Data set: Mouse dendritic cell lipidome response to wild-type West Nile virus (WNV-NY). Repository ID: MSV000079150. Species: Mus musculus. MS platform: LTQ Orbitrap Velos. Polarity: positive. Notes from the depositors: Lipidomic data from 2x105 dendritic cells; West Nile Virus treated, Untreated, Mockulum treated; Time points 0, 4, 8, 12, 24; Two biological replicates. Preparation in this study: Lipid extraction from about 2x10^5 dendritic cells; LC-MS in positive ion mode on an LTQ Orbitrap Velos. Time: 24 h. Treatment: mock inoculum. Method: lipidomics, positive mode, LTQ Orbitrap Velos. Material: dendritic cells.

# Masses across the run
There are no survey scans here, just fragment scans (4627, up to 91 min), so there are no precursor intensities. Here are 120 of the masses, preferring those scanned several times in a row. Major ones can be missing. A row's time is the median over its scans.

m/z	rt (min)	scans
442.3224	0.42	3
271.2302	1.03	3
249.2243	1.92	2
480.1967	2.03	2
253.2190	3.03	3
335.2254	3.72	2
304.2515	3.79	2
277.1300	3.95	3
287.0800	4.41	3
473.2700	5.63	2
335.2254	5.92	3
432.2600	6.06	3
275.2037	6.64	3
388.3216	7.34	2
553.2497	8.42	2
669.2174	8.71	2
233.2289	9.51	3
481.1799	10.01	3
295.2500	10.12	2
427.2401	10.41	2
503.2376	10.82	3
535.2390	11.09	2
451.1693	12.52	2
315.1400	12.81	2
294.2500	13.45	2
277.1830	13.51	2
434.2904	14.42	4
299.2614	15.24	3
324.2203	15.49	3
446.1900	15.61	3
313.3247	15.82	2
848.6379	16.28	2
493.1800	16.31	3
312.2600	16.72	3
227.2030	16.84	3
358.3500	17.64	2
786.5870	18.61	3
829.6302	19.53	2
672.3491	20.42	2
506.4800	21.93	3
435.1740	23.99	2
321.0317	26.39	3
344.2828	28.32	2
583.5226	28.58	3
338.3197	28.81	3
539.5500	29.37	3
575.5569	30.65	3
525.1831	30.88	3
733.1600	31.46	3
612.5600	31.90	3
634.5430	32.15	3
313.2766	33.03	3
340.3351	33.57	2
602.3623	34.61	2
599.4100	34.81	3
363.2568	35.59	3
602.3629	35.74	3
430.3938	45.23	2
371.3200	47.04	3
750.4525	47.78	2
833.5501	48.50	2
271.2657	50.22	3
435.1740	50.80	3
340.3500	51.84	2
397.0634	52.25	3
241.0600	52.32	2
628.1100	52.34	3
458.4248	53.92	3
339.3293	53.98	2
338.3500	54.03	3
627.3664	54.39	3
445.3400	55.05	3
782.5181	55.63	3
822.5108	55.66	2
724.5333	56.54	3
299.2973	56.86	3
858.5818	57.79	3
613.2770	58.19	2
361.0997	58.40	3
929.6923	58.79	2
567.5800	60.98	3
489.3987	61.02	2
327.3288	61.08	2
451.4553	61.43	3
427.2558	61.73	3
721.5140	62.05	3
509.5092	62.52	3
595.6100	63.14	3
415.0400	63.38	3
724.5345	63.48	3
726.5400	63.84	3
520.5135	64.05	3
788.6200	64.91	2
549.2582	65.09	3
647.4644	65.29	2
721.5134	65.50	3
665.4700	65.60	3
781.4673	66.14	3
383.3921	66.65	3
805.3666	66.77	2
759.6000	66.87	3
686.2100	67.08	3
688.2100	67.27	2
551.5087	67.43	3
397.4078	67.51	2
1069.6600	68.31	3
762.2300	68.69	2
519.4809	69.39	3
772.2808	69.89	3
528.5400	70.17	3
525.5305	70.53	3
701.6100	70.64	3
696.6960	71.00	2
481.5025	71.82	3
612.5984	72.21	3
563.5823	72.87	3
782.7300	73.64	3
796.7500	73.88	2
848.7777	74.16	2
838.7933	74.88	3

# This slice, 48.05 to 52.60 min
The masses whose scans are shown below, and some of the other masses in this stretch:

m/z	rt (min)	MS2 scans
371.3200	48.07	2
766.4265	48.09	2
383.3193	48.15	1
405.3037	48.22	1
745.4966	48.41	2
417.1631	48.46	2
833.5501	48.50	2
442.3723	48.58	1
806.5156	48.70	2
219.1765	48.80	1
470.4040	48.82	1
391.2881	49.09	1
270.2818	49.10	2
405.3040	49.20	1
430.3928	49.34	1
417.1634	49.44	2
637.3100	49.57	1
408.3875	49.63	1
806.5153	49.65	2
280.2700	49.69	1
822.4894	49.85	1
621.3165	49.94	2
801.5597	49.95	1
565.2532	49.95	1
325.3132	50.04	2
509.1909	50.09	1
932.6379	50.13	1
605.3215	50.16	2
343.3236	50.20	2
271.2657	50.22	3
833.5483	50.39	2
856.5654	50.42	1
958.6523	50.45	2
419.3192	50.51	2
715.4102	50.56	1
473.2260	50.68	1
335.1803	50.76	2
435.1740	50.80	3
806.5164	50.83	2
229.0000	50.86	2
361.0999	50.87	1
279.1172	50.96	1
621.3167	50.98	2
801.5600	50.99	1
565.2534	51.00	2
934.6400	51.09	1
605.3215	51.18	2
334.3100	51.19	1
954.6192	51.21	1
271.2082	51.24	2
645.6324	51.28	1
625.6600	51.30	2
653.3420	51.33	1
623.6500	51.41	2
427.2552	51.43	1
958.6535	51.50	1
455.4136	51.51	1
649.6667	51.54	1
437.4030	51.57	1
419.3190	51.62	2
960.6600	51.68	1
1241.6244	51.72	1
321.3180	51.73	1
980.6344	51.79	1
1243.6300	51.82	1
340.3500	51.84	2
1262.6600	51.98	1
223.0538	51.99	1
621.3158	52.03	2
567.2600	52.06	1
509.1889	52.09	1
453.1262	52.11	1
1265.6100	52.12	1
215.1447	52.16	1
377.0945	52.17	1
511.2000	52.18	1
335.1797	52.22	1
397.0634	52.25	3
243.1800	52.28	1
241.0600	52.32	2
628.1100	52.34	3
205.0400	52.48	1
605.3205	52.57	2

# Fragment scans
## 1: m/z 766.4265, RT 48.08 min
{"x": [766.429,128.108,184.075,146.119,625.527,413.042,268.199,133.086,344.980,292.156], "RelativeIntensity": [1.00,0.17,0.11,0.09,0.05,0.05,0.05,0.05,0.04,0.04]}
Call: Low-mass fragments fit 146.119 C7H16NO2+, 128.108 C7H14NO+.

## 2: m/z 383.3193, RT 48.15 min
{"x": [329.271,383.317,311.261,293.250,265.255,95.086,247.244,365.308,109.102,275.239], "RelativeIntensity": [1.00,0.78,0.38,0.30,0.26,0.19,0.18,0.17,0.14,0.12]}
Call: Composition C23H43O4+; not identified further.
Assigned peaks:
  383.317 precursor
  365.308 C23H41O3+ (H2O lost)
  329.271 C19H37O4+ (C4H6 lost)
  311.261 C19H35O3+ (C4H8O lost)
  293.250 C19H33O2+ (C4H10O2 lost)
  265.255 C18H33O+
  247.244 C18H31+
  109.102 C8H13+
  95.086 C7H11+

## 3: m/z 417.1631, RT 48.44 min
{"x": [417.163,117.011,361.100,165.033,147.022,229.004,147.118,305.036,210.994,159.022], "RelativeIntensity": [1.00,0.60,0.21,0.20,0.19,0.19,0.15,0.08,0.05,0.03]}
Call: [M+H]+ of C19H30O6P2; a weak lead is CC(C)(C)c1ccc(OP2OCC3(COP(O)OC3)CO2)c(C(C)(C)C)c1 or something close to it.
Assigned peaks:
  417.163 precursor
  361.100 C15H23O6P2+ (C4H8 lost)
  305.036 C11H15O6P2+
  229.004 C5H11O6P2+
  210.994 C5H9O5P2+
  159.022 C6H8O3P+
  147.118 C11H15+
  147.022 C5H8O3P+
Possible structures for C19H30O6P2 [M+H]+ (probability):
  CC(C)(C)c1ccc(OP2OCC3(COP(O)OC3)CO2)c(C(C)(C)C)c1: 0.35
  CC(C)(C)c1cccc(C(C)(C)C)c1OP1OCC2(COP(O)OC2)CO1 (in silico): 0.03
  none of these: 0.62

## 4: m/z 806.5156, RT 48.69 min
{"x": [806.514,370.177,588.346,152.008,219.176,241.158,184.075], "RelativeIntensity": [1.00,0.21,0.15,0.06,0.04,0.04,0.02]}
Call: [M+Na]+ of C48H69N3O6; a weak lead is CC(C)Cc1cc(Cn2c(=O)n(Cc3cc(CC(C)C)c(O)c(C(C)(C)C)c3)c(=O)n(Cc3cc(CC(C)C)c(O)c(C(C)(C)C)c3)c2=O)cc(C(C)(C)C)c1O or something close to it.
Assigned peaks:
  806.514 precursor
  588.346 C33H47N3NaO5+
  370.177 C18H25N3NaO4+
  241.158 C15H22NaO+
  219.176 C15H23O+
  184.075 C10H11NNaO+
  152.008 C3H3N3NaO3+

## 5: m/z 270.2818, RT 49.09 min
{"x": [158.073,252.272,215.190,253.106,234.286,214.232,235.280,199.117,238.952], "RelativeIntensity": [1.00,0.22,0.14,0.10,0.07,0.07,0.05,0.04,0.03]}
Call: Best ion formula, uncertain: C17H36NO+. Much of the strong signal is not assigned to this ion.

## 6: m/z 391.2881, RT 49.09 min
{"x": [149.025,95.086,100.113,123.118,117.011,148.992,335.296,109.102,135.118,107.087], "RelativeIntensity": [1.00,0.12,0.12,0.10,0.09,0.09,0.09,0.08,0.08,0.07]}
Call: [M+H]+ of C24H38O4; a weak lead is Dioctyl Phthalate, CCCCCCCCOC(=O)c1ccccc1C(=O)OCCCCCCCC or something close to it.
Assigned peaks:
  149.025 C8H5O3+
  135.118 C10H15+
  123.118 C9H15+
  109.102 C8H13+
  107.087 C8H11+
  95.086 C7H11+

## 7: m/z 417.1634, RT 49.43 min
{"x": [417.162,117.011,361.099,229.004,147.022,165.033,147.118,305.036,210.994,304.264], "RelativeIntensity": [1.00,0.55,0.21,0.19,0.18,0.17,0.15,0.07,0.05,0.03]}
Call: [M+H]+ of C19H30O6P2; a weak lead is CC(C)(C)c1ccc(OP2OCC3(COP(O)OC3)CO2)c(C(C)(C)C)c1 or something close to it.
Assigned peaks:
  417.162 precursor
  361.099 C15H23O6P2+ (C4H8 lost)
  305.036 C11H15O6P2+
  229.004 C5H11O6P2+
  210.994 C5H9O5P2+
  147.118 C11H15+
  147.022 C5H8O3P+
Possible structures for C19H30O6P2 [M+H]+ (probability):
  CC(C)(C)c1ccc(OP2OCC3(COP(O)OC3)CO2)c(C(C)(C)C)c1: 0.35
  CC(C)(C)c1cccc(C(C)(C)C)c1OP1OCC2(COP(O)OC2)CO1 (in silico): 0.03
  none of these: 0.62

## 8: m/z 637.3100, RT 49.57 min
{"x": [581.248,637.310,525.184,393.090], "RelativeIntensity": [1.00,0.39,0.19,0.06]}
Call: Precursor loses C4H8 to 581.248. Candidate ion formulas, none certain: C33H49O10S+, score 0.67. If right, neutral C33H48O10S, [M+H]+. If C33H49O10S+: assigned ions: 581.248 C29H41O10S+, 525.184 C25H33O10S+, 393.090 C15H21O10S+.

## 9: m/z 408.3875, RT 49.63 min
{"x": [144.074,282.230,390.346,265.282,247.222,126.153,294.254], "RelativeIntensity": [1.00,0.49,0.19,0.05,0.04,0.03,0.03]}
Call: Composition C26H50NO2+; not identified further. This scan alone may not settle the call. Much of the strong signal is not assigned to this ion.

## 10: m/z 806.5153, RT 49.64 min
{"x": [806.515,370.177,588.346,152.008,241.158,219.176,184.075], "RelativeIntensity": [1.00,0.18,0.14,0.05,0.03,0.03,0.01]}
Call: [M+Na]+ of C48H69N3O6; a weak lead is CC(C)Cc1cc(Cn2c(=O)n(Cc3cc(CC(C)C)c(O)c(C(C)(C)C)c3)c(=O)n(Cc3cc(CC(C)C)c(O)c(C(C)(C)C)c3)c2=O)cc(C(C)(C)C)c1O or something close to it.
Assigned peaks:
  806.515 precursor
  588.346 C33H47N3NaO5+
  370.177 C18H25N3NaO4+
  241.158 C15H22NaO+
  219.176 C15H23O+
  184.075 C10H11NNaO+
  152.008 C3H3N3NaO3+

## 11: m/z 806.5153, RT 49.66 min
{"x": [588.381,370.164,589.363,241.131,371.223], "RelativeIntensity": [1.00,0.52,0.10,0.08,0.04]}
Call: Ion C48H69N3NaO6+, likely [M+Na]+ of C48H69N3O6; structure open. This scan alone may not settle the call.
Assigned peaks:
  588.381 C34H51N3NaO4+

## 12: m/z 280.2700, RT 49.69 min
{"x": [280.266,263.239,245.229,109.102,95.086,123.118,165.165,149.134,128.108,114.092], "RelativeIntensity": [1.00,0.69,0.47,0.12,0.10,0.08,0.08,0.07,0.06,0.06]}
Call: Unknown.

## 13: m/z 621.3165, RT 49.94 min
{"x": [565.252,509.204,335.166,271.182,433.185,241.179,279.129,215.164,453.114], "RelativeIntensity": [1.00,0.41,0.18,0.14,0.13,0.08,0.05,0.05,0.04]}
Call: Ion C33H51O7P2+, likely [M+H]+ of C33H50O7P2; structure open. This scan alone may not settle the call.
Assigned peaks:
  565.252 C29H43O7P2+ (C4H8 lost)
  279.129 C12H25O3P2+
Possible structures for C33H50O7P2 [M+H]+ (probability):
  CC(C)(C)c1ccc(OP2OCC3(CO2)COP(=O)(Oc2ccc(C(C)(C)C)cc2C(C)(C)C)OC3)c(C(C)(C)C)c1: 0.29
  CC(C)(C)c1ccc(OP2(=O)OCC3(CO2)COP(=O)(c2ccc(C(C)(C)C)cc2C(C)(C)C)OC3)c(C(C)(C)C)c1 (in silico): 0.03
  none of these: 0.68

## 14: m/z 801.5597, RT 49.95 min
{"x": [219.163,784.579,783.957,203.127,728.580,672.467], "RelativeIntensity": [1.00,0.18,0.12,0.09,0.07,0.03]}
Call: Ion C48H73N4O6+, likely [M+NH4]+ of C48H69N3O6; structure open. Another ion of the same compound would help confirm this.
Assigned peaks:
  219.163 C14H21NO+•

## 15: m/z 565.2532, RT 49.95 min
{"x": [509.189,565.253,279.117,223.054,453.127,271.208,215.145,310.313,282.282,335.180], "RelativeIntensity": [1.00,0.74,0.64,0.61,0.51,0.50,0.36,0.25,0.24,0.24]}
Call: Best ion formula, uncertain: C29H43O7P2+.
Assigned peaks:
  565.253 precursor
  509.189 C25H35O7P2+ (C4H8 lost)
  453.127 C21H27O7P2+
  335.180 C19H28O3P+
  279.117 C15H20O3P+
  271.208 C19H27O+
  223.054 C11H12O3P+
  215.145 C15H19O+

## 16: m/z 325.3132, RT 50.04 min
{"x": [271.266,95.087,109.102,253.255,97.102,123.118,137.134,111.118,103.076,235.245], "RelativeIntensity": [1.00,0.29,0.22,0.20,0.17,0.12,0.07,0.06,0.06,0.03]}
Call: Composition C21H41O2+; not identified further.
Assigned peaks:
  271.266 C17H35O2+ (C4H6 lost)
  253.255 C17H33O+ (C4H8O lost)
  137.134 C10H17+
  123.118 C9H15+
  111.118 C8H15+
  109.102 C8H13+
  103.076 C5H11O2+
  97.102 C7H13+
  95.087 C7H11+
Possible structures (probability):
  cyclobutyl heptadecanoate, CCCCCCCCCCCCCCCCC(=O)OC1CCC1 as [M+H]+: 0.18
  CCCCCCCCCCCCCCCCC(=O)OC(C)C(C)O as [M+H-H2O]+: 0.03
  none of these: 0.79

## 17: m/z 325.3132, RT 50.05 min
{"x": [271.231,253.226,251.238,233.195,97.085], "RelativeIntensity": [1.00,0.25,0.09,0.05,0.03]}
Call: Composition C21H41O2+; not identified further. This scan alone may not settle the call. Much of the strong signal is not assigned to this ion.

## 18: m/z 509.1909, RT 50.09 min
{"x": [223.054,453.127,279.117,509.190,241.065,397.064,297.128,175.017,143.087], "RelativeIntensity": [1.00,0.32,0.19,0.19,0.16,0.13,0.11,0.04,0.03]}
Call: Reads as metal adduct ion.

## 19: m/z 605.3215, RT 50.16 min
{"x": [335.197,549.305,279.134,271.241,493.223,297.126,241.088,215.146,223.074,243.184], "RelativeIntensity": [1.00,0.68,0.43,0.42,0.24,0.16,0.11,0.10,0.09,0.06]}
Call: Composition C33H51O6P2+; not identified further. This scan alone may not settle the call.

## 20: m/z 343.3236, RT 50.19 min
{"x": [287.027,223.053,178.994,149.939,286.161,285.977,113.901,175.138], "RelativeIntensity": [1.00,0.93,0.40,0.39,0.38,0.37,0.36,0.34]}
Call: Best ion formula, uncertain: C21H43O3+.

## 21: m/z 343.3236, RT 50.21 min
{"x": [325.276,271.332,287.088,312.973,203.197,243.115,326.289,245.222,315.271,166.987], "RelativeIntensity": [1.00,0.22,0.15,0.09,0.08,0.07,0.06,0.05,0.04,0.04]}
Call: Best ion formula, uncertain: C21H43O3+. This scan alone may not settle the call. Much of the strong signal is not assigned to this ion.

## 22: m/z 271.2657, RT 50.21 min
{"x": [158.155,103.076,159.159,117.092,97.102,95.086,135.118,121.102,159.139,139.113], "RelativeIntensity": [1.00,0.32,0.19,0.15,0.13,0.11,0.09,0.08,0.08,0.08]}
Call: Ion C17H35O2+, likely [M+H]+ of C17H34O2; structure open.

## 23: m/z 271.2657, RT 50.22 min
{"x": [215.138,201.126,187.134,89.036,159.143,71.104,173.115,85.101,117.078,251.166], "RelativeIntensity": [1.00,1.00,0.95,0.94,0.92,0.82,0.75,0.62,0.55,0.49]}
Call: Best ion formula, uncertain: C17H35O2+. Much of the strong signal is not assigned to this ion.

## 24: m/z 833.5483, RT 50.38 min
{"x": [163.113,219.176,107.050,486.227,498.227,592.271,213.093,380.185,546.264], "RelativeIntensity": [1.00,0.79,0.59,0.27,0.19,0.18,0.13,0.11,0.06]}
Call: Low-mass fragments fit 163.113 C11H15O+, 107.050 C7H7O+.

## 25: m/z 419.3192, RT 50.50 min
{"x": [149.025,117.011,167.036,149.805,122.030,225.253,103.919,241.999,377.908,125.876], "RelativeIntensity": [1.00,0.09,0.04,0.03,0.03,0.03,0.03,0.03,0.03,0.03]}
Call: Ion C26H43O4+, likely [M+H]+ of C26H42O4; structure open.
Assigned peaks:
  167.036 C8H7O4+
  149.025 C8H5O3+
Possible structures for C26H42O4 [M+H]+ (probability):
  Diisononyl phthalate, CC(C)CCCCCCOC(=O)c1ccccc1C(=O)OCCCCCCC(C)C: 0.21
  CCCCC(C)COC(=O)c1ccccc1C(=O)OCCC(C)CC(C)CCCC: 0.07
  Dinonyl phthalate, CCCCCCCCCOC(=O)c1ccccc1C(=O)OCCCCCCCCC: 0.06
  Octyl decyl phthalate, CCCCCCCCCCOC(=O)c1ccccc1C(=O)OCCCCCCCC: 0.06
  bis(2-ethylheptyl) benzene-1,2-dicarboxylate, CCCCCC(CC)COC(=O)c1ccccc1C(=O)OCC(CC)CCCCC: 0.03
  none of these: 0.57

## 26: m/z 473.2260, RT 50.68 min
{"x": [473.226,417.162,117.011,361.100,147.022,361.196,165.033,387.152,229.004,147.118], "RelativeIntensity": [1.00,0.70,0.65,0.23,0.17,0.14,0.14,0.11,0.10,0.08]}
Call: Precursor loses C4H8 to 417.162. Low-mass fragments fit 147.118 C11H15+.

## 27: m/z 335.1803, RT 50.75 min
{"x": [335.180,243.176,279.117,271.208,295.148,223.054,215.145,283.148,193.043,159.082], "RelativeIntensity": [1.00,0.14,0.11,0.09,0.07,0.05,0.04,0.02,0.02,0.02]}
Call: Precursor loses C4H8 to 279.117. Candidate ion formulas, none certain: C20H28ClO2+, score 0.50; C19H28O3P+, score 0.37. If C20H28ClO2+: assigned product ions: 295.148 C17H24ClO2+, 283.148 C16H24ClO2+, 279.117 C16H20ClO2+, 271.208 C19H27O+, 243.176 C17H23O+, 223.054 C12H12ClO2+, 215.145 C15H19O+, 193.043 C11H10ClO+, 159.082 C11H11O+.

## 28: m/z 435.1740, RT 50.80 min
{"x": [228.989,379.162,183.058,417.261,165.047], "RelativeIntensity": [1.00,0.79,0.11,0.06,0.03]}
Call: Composition C19H33O7P2+; not identified further. This scan alone may not settle the call.

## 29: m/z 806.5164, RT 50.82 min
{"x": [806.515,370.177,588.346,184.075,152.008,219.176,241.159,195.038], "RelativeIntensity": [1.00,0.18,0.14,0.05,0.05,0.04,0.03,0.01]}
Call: [M+Na]+ of C48H69N3O6; a weak lead is CC(C)Cc1cc(Cn2c(=O)n(Cc3cc(CC(C)C)c(O)c(C(C)(C)C)c3)c(=O)n(Cc3cc(CC(C)C)c(O)c(C(C)(C)C)c3)c2=O)cc(C(C)(C)C)c1O or something close to it.
Assigned peaks:
  806.515 precursor
  588.346 C33H47N3NaO5+
  370.177 C18H25N3NaO4+
  241.159 C15H22NaO+
  219.176 C15H23O+
  184.075 C10H11NNaO+
  152.008 C3H3N3NaO3+

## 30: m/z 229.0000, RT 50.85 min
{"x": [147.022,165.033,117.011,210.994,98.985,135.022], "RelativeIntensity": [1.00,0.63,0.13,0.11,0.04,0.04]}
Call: Likely calcium adduct ion: CaC3H8N3O5Na+.

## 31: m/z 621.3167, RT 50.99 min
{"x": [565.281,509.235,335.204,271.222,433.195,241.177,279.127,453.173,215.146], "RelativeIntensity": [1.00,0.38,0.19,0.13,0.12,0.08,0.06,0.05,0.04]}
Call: Composition C33H51O7P2+; not identified further. This scan alone may not settle the call.

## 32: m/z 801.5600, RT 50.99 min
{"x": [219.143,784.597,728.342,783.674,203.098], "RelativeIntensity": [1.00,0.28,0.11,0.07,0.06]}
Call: Best ion formula, uncertain: C48H73N4O6+. Another ion of the same compound would help confirm this. Much of the strong signal is not assigned to this ion.

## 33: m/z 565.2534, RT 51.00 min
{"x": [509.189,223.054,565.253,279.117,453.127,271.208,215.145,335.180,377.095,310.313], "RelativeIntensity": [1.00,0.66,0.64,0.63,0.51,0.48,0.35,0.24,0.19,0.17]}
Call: Best ion formula, uncertain: C29H43O7P2+.
Assigned peaks:
  565.253 precursor
  509.189 C25H35O7P2+ (C4H8 lost)
  453.127 C21H27O7P2+
  377.095 C15H23O7P2+
  335.180 C19H28O3P+
  279.117 C15H20O3P+
  271.208 C19H27O+
  223.054 C11H12O3P+
  215.145 C15H19O+

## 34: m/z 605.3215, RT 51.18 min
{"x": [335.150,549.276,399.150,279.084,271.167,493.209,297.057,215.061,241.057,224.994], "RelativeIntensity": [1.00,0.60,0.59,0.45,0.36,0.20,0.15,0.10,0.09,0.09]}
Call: Composition C33H51O6P2+; not identified further. This scan alone may not settle the call.

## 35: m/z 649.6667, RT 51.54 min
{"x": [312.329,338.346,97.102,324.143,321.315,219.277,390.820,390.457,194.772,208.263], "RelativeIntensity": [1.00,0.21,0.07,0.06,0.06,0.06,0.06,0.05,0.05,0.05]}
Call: Composition C42H85N2O2+; not identified further.
Assigned peaks:
  338.346 C22H44NO+
  312.329 C20H42NO+
  97.102 C7H13+

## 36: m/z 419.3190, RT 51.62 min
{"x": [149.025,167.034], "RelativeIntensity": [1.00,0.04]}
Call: Ion C26H43O4+, likely [M+H]+ of C26H42O4; structure open. Class: Benzene and substituted derivatives.
Assigned peaks:
  149.025 C8H5O3+

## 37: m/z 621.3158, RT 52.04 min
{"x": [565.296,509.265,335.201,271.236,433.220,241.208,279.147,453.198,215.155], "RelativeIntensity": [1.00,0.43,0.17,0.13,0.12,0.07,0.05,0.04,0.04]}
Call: Composition C33H51O7P2+; not identified further. This scan alone may not settle the call. Much of the strong signal is not assigned to this ion.

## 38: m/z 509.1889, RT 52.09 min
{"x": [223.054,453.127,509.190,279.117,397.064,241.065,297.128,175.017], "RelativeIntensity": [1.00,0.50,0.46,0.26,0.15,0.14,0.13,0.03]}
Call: Reads as metal adduct ion.

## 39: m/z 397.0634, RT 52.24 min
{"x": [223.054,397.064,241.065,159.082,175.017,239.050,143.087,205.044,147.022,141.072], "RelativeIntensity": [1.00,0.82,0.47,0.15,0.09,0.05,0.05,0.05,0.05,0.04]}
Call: Low-mass fragments fit 143.087 C11H11+. Candidate ion formulas, none certain: C19H19Cl2O5+, score 0.12.

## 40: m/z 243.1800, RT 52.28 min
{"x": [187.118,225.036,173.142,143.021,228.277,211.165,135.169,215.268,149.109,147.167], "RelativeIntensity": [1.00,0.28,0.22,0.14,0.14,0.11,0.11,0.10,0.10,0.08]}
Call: Not annotated.

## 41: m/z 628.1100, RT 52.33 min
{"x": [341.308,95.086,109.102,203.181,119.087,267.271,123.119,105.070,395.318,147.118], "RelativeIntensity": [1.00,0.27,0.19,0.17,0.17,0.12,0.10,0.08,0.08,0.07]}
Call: Low-mass fragments fit 147.118 C11H15+, 119.087 C9H11+, 109.102 C8H13+, 105.070 C8H9+, 95.086 C7H11+.

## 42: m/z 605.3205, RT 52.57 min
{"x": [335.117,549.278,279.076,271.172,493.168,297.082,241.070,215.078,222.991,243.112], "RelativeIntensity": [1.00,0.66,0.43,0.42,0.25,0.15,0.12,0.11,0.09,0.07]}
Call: Composition C33H51O6P2+; not identified further. This scan alone may not settle the call.

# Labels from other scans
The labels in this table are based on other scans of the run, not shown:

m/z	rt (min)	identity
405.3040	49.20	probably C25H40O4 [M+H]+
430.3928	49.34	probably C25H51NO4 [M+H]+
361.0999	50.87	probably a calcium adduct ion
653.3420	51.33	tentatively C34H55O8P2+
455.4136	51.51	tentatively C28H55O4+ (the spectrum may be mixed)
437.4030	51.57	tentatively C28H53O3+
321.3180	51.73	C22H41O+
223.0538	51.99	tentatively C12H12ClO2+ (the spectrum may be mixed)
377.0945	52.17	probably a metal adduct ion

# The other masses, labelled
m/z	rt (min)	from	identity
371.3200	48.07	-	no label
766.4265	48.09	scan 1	no label
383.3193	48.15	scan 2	C23H43O4+
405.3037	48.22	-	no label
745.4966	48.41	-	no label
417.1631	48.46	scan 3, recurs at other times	tentatively CC(C)(C)c1ccc(OP2OCC3(COP(O)OC3)CO2)c(C(C)(C)C)c1 or an isomer, C19H30O6P2 [M+H]+, usually a lab contaminant (perhaps background, or a peak's tail)
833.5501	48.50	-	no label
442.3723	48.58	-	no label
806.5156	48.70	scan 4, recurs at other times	tentatively CC(C)Cc1cc(Cn2c(=O)n(Cc3cc(CC(C)C)c(O)c(C(C)(C)C)c3)c(=O)n(Cc3cc(CC(C)C)c(O)c(C(C)(C)C)c3)c2=O)cc(C(C)(C)C)c1O or an isomer, C48H69N3O6 [M+Na]+, usually a lab contaminant (perhaps background, or a peak's tail)
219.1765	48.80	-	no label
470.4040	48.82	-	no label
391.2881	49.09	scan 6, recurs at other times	tentatively Dioctyl Phthalate or an isomer, C24H38O4 [M+H]+, usually a lab contaminant (perhaps background, or a peak's tail)
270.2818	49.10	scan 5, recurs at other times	tentatively C17H36NO+ (the spectrum may be mixed) (perhaps background, or a peak's tail)
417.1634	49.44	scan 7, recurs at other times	tentatively CC(C)(C)c1ccc(OP2OCC3(COP(O)OC3)CO2)c(C(C)(C)C)c1 or an isomer, C19H30O6P2 [M+H]+, usually a lab contaminant (perhaps background, or a peak's tail)
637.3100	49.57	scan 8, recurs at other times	no label (perhaps background, or a peak's tail)
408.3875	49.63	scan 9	probably C26H50NO2+ (the spectrum may be mixed)
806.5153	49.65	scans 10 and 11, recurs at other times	tentatively CC(C)Cc1cc(Cn2c(=O)n(Cc3cc(CC(C)C)c(O)c(C(C)(C)C)c3)c(=O)n(Cc3cc(CC(C)C)c(O)c(C(C)(C)C)c3)c2=O)cc(C(C)(C)C)c1O or an isomer, C48H69N3O6 [M+Na]+, usually a lab contaminant (perhaps background, or a peak's tail)
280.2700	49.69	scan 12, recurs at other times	no label (perhaps background, or a peak's tail)
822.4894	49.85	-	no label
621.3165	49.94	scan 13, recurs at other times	probably C33H50O7P2 [M+H]+ (perhaps background, or a peak's tail)
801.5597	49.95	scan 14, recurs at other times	probably C48H69N3O6 [M+NH4]+ (perhaps background, or a peak's tail)
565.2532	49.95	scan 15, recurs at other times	tentatively C29H43O7P2+ (perhaps background, or a peak's tail)
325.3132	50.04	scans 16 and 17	C21H41O2+
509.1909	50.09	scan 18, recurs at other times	probably a metal adduct ion (perhaps background, or a peak's tail)
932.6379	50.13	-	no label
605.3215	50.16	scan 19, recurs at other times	probably C33H51O6P2+ (perhaps background, or a peak's tail)
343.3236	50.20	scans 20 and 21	tentatively C21H43O3+
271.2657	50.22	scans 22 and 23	probably C17H34O2 [M+H]+
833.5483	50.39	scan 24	no label
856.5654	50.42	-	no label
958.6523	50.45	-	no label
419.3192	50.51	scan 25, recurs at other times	probably C26H42O4 [M+H]+ (perhaps background, or a peak's tail)
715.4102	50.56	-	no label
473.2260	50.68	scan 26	no label
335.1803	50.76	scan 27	no label
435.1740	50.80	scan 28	probably C19H33O7P2+
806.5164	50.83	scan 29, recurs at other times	tentatively CC(C)Cc1cc(Cn2c(=O)n(Cc3cc(CC(C)C)c(O)c(C(C)(C)C)c3)c(=O)n(Cc3cc(CC(C)C)c(O)c(C(C)(C)C)c3)c2=O)cc(C(C)(C)C)c1O or an isomer, C48H69N3O6 [M+Na]+, usually a lab contaminant (perhaps background, or a peak's tail)
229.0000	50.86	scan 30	probably a calcium adduct ion
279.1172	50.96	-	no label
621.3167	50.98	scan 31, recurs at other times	probably C33H51O7P2+ (perhaps background, or a peak's tail)
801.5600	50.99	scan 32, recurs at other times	tentatively C48H73N4O6+ (the spectrum may be mixed) (perhaps background, or a peak's tail)
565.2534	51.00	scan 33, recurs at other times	tentatively C29H43O7P2+ (perhaps background, or a peak's tail)
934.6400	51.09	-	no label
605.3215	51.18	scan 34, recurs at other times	probably C33H51O6P2+ (perhaps background, or a peak's tail)
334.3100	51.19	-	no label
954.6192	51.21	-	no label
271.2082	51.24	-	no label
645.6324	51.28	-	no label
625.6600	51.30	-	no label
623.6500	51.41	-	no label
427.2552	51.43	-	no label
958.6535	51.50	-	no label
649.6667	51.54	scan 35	C42H85N2O2+
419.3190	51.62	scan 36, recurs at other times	probably C26H42O4 [M+H]+ (perhaps background, or a peak's tail)
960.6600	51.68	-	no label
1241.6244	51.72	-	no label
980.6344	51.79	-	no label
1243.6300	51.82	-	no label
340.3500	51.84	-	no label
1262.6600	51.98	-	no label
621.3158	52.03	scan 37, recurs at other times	probably C33H51O7P2+ (the spectrum may be mixed) (perhaps background, or a peak's tail)
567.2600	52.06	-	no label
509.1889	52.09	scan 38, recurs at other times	probably a metal adduct ion (perhaps background, or a peak's tail)
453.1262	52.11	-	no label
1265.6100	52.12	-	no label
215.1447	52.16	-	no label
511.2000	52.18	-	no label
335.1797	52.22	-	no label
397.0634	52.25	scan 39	no label
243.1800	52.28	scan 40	no label
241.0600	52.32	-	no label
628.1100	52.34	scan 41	no label
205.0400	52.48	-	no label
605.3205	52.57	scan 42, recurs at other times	probably C33H51O6P2+ (perhaps background, or a peak's tail)